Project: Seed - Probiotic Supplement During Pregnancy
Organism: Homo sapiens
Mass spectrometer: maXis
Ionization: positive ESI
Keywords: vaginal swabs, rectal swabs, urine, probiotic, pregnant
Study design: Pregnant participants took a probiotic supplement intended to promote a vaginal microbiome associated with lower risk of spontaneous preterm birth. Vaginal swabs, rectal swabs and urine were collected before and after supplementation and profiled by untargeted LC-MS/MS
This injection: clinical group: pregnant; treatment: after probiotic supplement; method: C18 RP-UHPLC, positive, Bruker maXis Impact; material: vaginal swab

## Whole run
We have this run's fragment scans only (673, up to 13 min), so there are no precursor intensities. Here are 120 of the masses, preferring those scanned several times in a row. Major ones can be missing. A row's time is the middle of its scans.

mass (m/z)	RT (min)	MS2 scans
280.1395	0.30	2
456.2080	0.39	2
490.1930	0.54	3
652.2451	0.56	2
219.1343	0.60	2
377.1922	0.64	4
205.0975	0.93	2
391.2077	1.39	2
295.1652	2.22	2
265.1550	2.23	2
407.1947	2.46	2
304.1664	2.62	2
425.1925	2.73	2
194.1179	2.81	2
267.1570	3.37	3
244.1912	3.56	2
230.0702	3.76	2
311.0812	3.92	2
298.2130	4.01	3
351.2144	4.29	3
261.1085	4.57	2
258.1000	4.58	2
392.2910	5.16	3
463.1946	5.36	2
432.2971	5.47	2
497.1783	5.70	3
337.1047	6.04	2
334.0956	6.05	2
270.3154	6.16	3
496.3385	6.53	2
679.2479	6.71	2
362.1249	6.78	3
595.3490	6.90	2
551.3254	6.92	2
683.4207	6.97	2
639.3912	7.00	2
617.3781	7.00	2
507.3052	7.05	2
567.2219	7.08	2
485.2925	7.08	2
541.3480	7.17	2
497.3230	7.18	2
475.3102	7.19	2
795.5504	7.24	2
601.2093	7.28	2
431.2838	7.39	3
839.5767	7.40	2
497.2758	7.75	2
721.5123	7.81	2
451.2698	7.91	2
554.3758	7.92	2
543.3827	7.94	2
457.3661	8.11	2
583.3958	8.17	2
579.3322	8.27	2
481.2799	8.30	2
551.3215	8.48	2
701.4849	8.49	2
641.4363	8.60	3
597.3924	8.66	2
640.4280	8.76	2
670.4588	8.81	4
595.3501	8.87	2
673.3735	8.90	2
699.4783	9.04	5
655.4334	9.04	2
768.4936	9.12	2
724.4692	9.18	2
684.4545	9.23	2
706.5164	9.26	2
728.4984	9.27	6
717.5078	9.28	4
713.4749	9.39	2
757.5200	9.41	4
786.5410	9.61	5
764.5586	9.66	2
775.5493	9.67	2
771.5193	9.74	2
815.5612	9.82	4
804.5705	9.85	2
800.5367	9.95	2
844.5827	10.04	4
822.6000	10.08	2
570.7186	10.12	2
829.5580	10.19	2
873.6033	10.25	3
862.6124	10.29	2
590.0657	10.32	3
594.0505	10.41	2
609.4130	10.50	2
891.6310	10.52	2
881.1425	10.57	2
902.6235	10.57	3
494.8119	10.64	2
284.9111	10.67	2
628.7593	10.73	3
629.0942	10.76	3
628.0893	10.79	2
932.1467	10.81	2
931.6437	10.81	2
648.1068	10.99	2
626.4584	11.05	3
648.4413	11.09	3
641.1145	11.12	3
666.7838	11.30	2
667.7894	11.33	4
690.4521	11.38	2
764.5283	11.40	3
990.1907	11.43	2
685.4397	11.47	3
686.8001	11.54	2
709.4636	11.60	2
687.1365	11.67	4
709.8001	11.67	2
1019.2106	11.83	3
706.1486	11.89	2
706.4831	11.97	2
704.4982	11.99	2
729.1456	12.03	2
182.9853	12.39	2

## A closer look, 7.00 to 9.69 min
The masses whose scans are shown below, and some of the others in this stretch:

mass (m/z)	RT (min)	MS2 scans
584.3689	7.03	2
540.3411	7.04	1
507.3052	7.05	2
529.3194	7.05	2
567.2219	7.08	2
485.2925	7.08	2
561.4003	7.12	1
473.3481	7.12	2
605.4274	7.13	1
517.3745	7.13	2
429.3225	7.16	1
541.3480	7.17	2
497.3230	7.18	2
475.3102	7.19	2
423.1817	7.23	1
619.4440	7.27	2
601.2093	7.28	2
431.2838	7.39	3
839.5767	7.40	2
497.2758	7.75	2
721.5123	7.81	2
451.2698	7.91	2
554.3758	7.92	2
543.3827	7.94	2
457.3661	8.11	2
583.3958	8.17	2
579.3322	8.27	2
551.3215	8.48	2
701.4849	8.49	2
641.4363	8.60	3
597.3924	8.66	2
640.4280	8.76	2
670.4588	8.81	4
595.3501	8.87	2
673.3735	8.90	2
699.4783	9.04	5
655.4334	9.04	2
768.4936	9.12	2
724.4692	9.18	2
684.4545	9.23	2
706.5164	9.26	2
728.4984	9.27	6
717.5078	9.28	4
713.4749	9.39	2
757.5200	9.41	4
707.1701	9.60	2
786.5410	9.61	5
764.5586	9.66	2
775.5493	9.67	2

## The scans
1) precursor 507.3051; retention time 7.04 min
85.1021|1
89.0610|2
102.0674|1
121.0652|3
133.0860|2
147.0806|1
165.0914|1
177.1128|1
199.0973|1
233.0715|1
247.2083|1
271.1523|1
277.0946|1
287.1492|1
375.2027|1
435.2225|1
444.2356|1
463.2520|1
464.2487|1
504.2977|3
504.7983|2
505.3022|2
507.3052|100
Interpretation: Fragments with one fitting formula: 89.0610 C4H9O2+, 85.1021 C6H13+. Commonly read as 89.0610 (polyethylene glycol unit), though other structures fit.

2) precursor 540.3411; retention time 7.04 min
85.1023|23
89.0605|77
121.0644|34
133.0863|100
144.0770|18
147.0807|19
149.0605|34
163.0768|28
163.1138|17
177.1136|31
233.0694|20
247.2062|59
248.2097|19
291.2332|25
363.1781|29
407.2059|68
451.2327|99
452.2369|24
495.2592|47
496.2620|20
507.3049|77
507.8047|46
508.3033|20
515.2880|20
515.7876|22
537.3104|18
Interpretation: Fragments with one fitting formula: 89.0605 C4H9O2+, 85.1023 C6H13+. Commonly read as 89.0605 (polyethylene glycol unit), though other structures fit.

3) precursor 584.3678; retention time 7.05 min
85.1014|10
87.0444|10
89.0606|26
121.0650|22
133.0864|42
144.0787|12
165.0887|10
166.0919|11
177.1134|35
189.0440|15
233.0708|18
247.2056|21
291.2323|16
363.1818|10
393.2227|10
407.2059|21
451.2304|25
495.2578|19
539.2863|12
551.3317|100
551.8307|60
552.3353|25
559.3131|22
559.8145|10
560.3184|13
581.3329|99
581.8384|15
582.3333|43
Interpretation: Fragments with one fitting formula: 89.0606 C4H9O2+, 87.0444 C4H7O2+, 85.1014 C6H13+. Commonly read as 89.0606 (polyethylene glycol unit), though other structures fit.

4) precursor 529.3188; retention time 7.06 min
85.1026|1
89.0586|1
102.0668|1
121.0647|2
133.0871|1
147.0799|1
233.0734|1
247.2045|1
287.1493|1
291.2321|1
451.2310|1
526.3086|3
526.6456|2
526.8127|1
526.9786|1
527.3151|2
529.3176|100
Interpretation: Fragments with one fitting formula: 89.0586 C4H9O2+, 85.1026 C6H13+. Commonly read as 89.0586 (polyethylene glycol unit), though other structures fit.

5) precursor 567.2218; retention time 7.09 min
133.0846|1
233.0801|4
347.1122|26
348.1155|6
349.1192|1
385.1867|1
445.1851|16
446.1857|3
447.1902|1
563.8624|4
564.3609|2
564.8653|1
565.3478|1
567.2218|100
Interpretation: C29H36NaO10+; most likely C29H36O10 as [M+Na]+. No structure assigned. (p = 0.82)

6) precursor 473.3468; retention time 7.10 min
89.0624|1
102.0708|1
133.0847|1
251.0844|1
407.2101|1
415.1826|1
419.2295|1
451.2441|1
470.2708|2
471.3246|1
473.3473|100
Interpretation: Tentative composition C24H50NaO7+. A better scan would help confirm this.

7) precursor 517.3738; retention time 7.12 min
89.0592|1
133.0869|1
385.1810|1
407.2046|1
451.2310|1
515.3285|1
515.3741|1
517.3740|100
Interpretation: Tentative composition C26H54NaO8+. A better scan would help confirm this.

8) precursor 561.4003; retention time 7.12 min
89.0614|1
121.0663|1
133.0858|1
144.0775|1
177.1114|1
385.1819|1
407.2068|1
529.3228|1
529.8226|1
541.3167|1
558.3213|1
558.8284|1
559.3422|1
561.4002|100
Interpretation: Tentative composition C28H58NaO9+. A better scan would help confirm this.

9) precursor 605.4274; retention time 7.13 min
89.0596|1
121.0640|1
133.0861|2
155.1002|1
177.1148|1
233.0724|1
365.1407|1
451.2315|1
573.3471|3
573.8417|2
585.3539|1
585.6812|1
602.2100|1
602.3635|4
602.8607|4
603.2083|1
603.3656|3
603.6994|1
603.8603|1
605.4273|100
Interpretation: Tentative composition C32H61O10+. This ion alone may not settle the call.

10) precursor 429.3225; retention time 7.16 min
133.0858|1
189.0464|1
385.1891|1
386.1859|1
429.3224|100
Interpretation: Tentative composition C22H46NaO6+. A better scan would help confirm this.

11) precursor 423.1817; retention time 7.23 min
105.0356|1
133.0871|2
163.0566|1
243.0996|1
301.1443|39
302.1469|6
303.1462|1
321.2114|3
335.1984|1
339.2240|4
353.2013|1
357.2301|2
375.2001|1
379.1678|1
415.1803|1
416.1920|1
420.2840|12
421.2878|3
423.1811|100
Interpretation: Tentative composition C23H28NaO6+. A better scan would help confirm this. (p = 0.77)

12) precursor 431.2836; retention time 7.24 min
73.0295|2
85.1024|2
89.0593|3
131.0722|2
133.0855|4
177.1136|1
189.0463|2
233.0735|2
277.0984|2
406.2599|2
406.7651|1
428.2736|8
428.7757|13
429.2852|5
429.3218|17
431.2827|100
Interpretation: Fragments with one fitting formula: 89.0593 C4H9O2+, 85.1024 C6H13+, 73.0295 C3H5O2+. Commonly read as 89.0593 (polyethylene glycol unit), though other structures fit.

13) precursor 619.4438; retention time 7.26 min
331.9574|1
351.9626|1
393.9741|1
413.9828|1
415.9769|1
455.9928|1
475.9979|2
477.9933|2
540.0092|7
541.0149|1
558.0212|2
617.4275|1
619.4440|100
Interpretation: Tentative composition C31H64NaO10+. This ion alone may not settle the call.

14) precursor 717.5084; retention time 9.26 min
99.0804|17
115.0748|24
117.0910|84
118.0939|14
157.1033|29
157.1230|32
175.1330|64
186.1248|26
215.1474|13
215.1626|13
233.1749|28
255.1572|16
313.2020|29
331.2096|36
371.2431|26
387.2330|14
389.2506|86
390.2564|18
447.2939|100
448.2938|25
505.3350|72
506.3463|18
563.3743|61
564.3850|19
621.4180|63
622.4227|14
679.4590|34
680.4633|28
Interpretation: Candidate ion formulas, none certain: C39H74O9P+ 0.37; C46H69O6+ 0.22.

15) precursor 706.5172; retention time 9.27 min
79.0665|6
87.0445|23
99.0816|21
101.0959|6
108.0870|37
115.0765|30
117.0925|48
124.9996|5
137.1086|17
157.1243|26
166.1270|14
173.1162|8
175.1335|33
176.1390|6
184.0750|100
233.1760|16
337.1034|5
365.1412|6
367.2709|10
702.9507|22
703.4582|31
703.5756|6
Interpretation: Fragments with one fitting formula: 157.1243 C9H17O2+, 137.1086 C8H13N2+, 87.0445 C4H7O2+.

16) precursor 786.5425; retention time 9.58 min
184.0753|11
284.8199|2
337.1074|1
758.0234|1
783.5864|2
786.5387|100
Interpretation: Tentative composition C44H78NNaO7P+. This ion alone may not settle the call. (p = 0.79)

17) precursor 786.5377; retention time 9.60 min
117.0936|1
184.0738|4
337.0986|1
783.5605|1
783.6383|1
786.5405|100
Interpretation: Tentative composition C44H78NNaO7P+. This ion alone may not settle the call. (p = 0.66)

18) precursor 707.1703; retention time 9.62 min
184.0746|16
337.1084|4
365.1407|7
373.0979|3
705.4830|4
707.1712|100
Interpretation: Candidate ion formulas, none certain: C28H35O21+ 0.13.

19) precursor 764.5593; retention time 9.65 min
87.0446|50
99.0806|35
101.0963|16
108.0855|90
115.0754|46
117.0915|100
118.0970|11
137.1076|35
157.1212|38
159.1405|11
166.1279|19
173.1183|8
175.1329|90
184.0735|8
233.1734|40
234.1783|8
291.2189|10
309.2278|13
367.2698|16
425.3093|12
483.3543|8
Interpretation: Tentative composition C44H79NO7P+. A better scan would help confirm this. (p = 0.79).
Peak formulas, by exact mass: 87.0446 = C4H7O2+; 99.0806 = C6H11O+; 101.0963 = C6H13O+; 115.0754 = C6H11O2+; 117.0915 = C6H13O2+; 157.1212 = C9H17O2+; 173.1183 = C9H17O3+; 175.1329 = C9H19O3+; 184.0735 = C5H15NO4P+; 233.1734 = C12H25O4+; 425.3093 = C28H41O3+

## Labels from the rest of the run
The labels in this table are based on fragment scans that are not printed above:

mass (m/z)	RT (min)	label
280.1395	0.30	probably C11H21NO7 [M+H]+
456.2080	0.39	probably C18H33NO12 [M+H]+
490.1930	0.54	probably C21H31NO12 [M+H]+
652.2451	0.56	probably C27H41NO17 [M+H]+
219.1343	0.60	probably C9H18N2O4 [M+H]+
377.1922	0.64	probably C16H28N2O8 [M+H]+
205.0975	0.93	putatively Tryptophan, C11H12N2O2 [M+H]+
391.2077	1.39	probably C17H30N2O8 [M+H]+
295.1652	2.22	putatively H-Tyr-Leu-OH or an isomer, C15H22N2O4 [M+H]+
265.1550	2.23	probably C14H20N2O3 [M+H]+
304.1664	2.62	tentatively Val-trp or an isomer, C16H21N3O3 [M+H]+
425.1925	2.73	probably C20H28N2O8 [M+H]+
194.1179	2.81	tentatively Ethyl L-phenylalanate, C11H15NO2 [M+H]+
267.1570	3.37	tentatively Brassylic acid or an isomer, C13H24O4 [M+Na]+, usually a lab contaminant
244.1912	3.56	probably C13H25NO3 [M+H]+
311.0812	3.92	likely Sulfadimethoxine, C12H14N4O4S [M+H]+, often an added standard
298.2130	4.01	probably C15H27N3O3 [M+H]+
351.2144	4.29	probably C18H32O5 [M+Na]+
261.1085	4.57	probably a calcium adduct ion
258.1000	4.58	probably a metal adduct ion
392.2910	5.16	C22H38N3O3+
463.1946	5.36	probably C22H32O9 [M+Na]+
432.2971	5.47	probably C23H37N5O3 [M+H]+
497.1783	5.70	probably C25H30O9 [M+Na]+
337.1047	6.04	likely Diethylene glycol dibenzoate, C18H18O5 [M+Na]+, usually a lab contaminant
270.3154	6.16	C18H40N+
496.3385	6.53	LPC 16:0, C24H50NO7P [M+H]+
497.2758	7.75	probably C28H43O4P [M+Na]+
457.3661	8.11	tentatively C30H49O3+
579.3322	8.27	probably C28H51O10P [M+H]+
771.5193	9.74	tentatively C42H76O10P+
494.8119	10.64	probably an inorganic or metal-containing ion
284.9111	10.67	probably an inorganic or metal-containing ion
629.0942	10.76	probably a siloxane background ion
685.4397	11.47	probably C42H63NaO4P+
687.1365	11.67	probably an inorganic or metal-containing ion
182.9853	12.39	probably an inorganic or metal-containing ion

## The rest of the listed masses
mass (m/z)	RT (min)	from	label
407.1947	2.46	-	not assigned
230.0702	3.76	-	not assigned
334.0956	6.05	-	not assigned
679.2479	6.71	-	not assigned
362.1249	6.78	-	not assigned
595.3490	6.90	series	likely an ethoxylated polymer, one of a series 44.026 Da apart in neutral mass
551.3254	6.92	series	likely an ethoxylated polymer, one of a series 44.026 Da apart in neutral mass
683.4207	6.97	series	likely an ethoxylated polymer, one of a series 44.026 Da apart in neutral mass
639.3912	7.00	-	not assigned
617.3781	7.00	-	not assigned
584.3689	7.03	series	likely an ethoxylated polymer, one of a series 44.026 Da apart in neutral mass
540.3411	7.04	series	likely an ethoxylated polymer, one of a series 44.026 Da apart in neutral mass
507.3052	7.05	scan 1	not assigned
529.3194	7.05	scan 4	not assigned
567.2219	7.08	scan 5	probably C29H36O10 [M+Na]+
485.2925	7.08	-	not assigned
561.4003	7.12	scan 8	tentatively C28H58NaO9+, in a PEG-type series, so probably a contaminant
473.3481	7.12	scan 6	tentatively C24H50NaO7+, in a PEG-type series, so probably a contaminant
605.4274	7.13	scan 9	tentatively C32H61O10+, in a PEG-type series, so probably a contaminant
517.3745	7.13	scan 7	tentatively C26H54NaO8+, in a PEG-type series, so probably a contaminant
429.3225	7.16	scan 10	tentatively C22H46NaO6+, in a PEG-type series, so probably a contaminant
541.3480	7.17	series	likely an ethoxylated polymer, one of a series 44.026 Da apart in neutral mass
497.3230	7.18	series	likely an ethoxylated polymer, one of a series 44.026 Da apart in neutral mass
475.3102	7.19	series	likely an ethoxylated polymer, one of a series 44.026 Da apart in neutral mass
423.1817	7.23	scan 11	tentatively C23H28NaO6+
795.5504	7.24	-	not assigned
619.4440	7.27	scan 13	tentatively C31H64NaO10+
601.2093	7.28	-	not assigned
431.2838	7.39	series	likely an ethoxylated polymer, one of a series 44.026 Da apart in neutral mass
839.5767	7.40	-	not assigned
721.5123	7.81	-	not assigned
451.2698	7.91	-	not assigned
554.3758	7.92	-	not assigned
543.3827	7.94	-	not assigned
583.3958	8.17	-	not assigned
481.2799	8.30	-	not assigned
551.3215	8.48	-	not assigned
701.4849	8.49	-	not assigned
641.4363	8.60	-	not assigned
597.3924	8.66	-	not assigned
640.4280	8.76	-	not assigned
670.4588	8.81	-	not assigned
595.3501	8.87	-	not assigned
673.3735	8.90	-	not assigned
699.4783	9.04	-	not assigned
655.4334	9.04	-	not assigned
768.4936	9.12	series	likely an ethoxylated polymer, one of a series 44.026 Da apart in neutral mass
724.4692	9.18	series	likely an ethoxylated polymer, one of a series 44.026 Da apart in neutral mass
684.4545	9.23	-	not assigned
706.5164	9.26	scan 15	not assigned
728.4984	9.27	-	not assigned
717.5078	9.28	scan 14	not assigned
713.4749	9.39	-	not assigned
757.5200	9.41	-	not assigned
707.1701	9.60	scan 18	not assigned
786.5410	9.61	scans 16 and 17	tentatively C44H78NNaO7P+
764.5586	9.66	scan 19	tentatively C44H79NO7P+
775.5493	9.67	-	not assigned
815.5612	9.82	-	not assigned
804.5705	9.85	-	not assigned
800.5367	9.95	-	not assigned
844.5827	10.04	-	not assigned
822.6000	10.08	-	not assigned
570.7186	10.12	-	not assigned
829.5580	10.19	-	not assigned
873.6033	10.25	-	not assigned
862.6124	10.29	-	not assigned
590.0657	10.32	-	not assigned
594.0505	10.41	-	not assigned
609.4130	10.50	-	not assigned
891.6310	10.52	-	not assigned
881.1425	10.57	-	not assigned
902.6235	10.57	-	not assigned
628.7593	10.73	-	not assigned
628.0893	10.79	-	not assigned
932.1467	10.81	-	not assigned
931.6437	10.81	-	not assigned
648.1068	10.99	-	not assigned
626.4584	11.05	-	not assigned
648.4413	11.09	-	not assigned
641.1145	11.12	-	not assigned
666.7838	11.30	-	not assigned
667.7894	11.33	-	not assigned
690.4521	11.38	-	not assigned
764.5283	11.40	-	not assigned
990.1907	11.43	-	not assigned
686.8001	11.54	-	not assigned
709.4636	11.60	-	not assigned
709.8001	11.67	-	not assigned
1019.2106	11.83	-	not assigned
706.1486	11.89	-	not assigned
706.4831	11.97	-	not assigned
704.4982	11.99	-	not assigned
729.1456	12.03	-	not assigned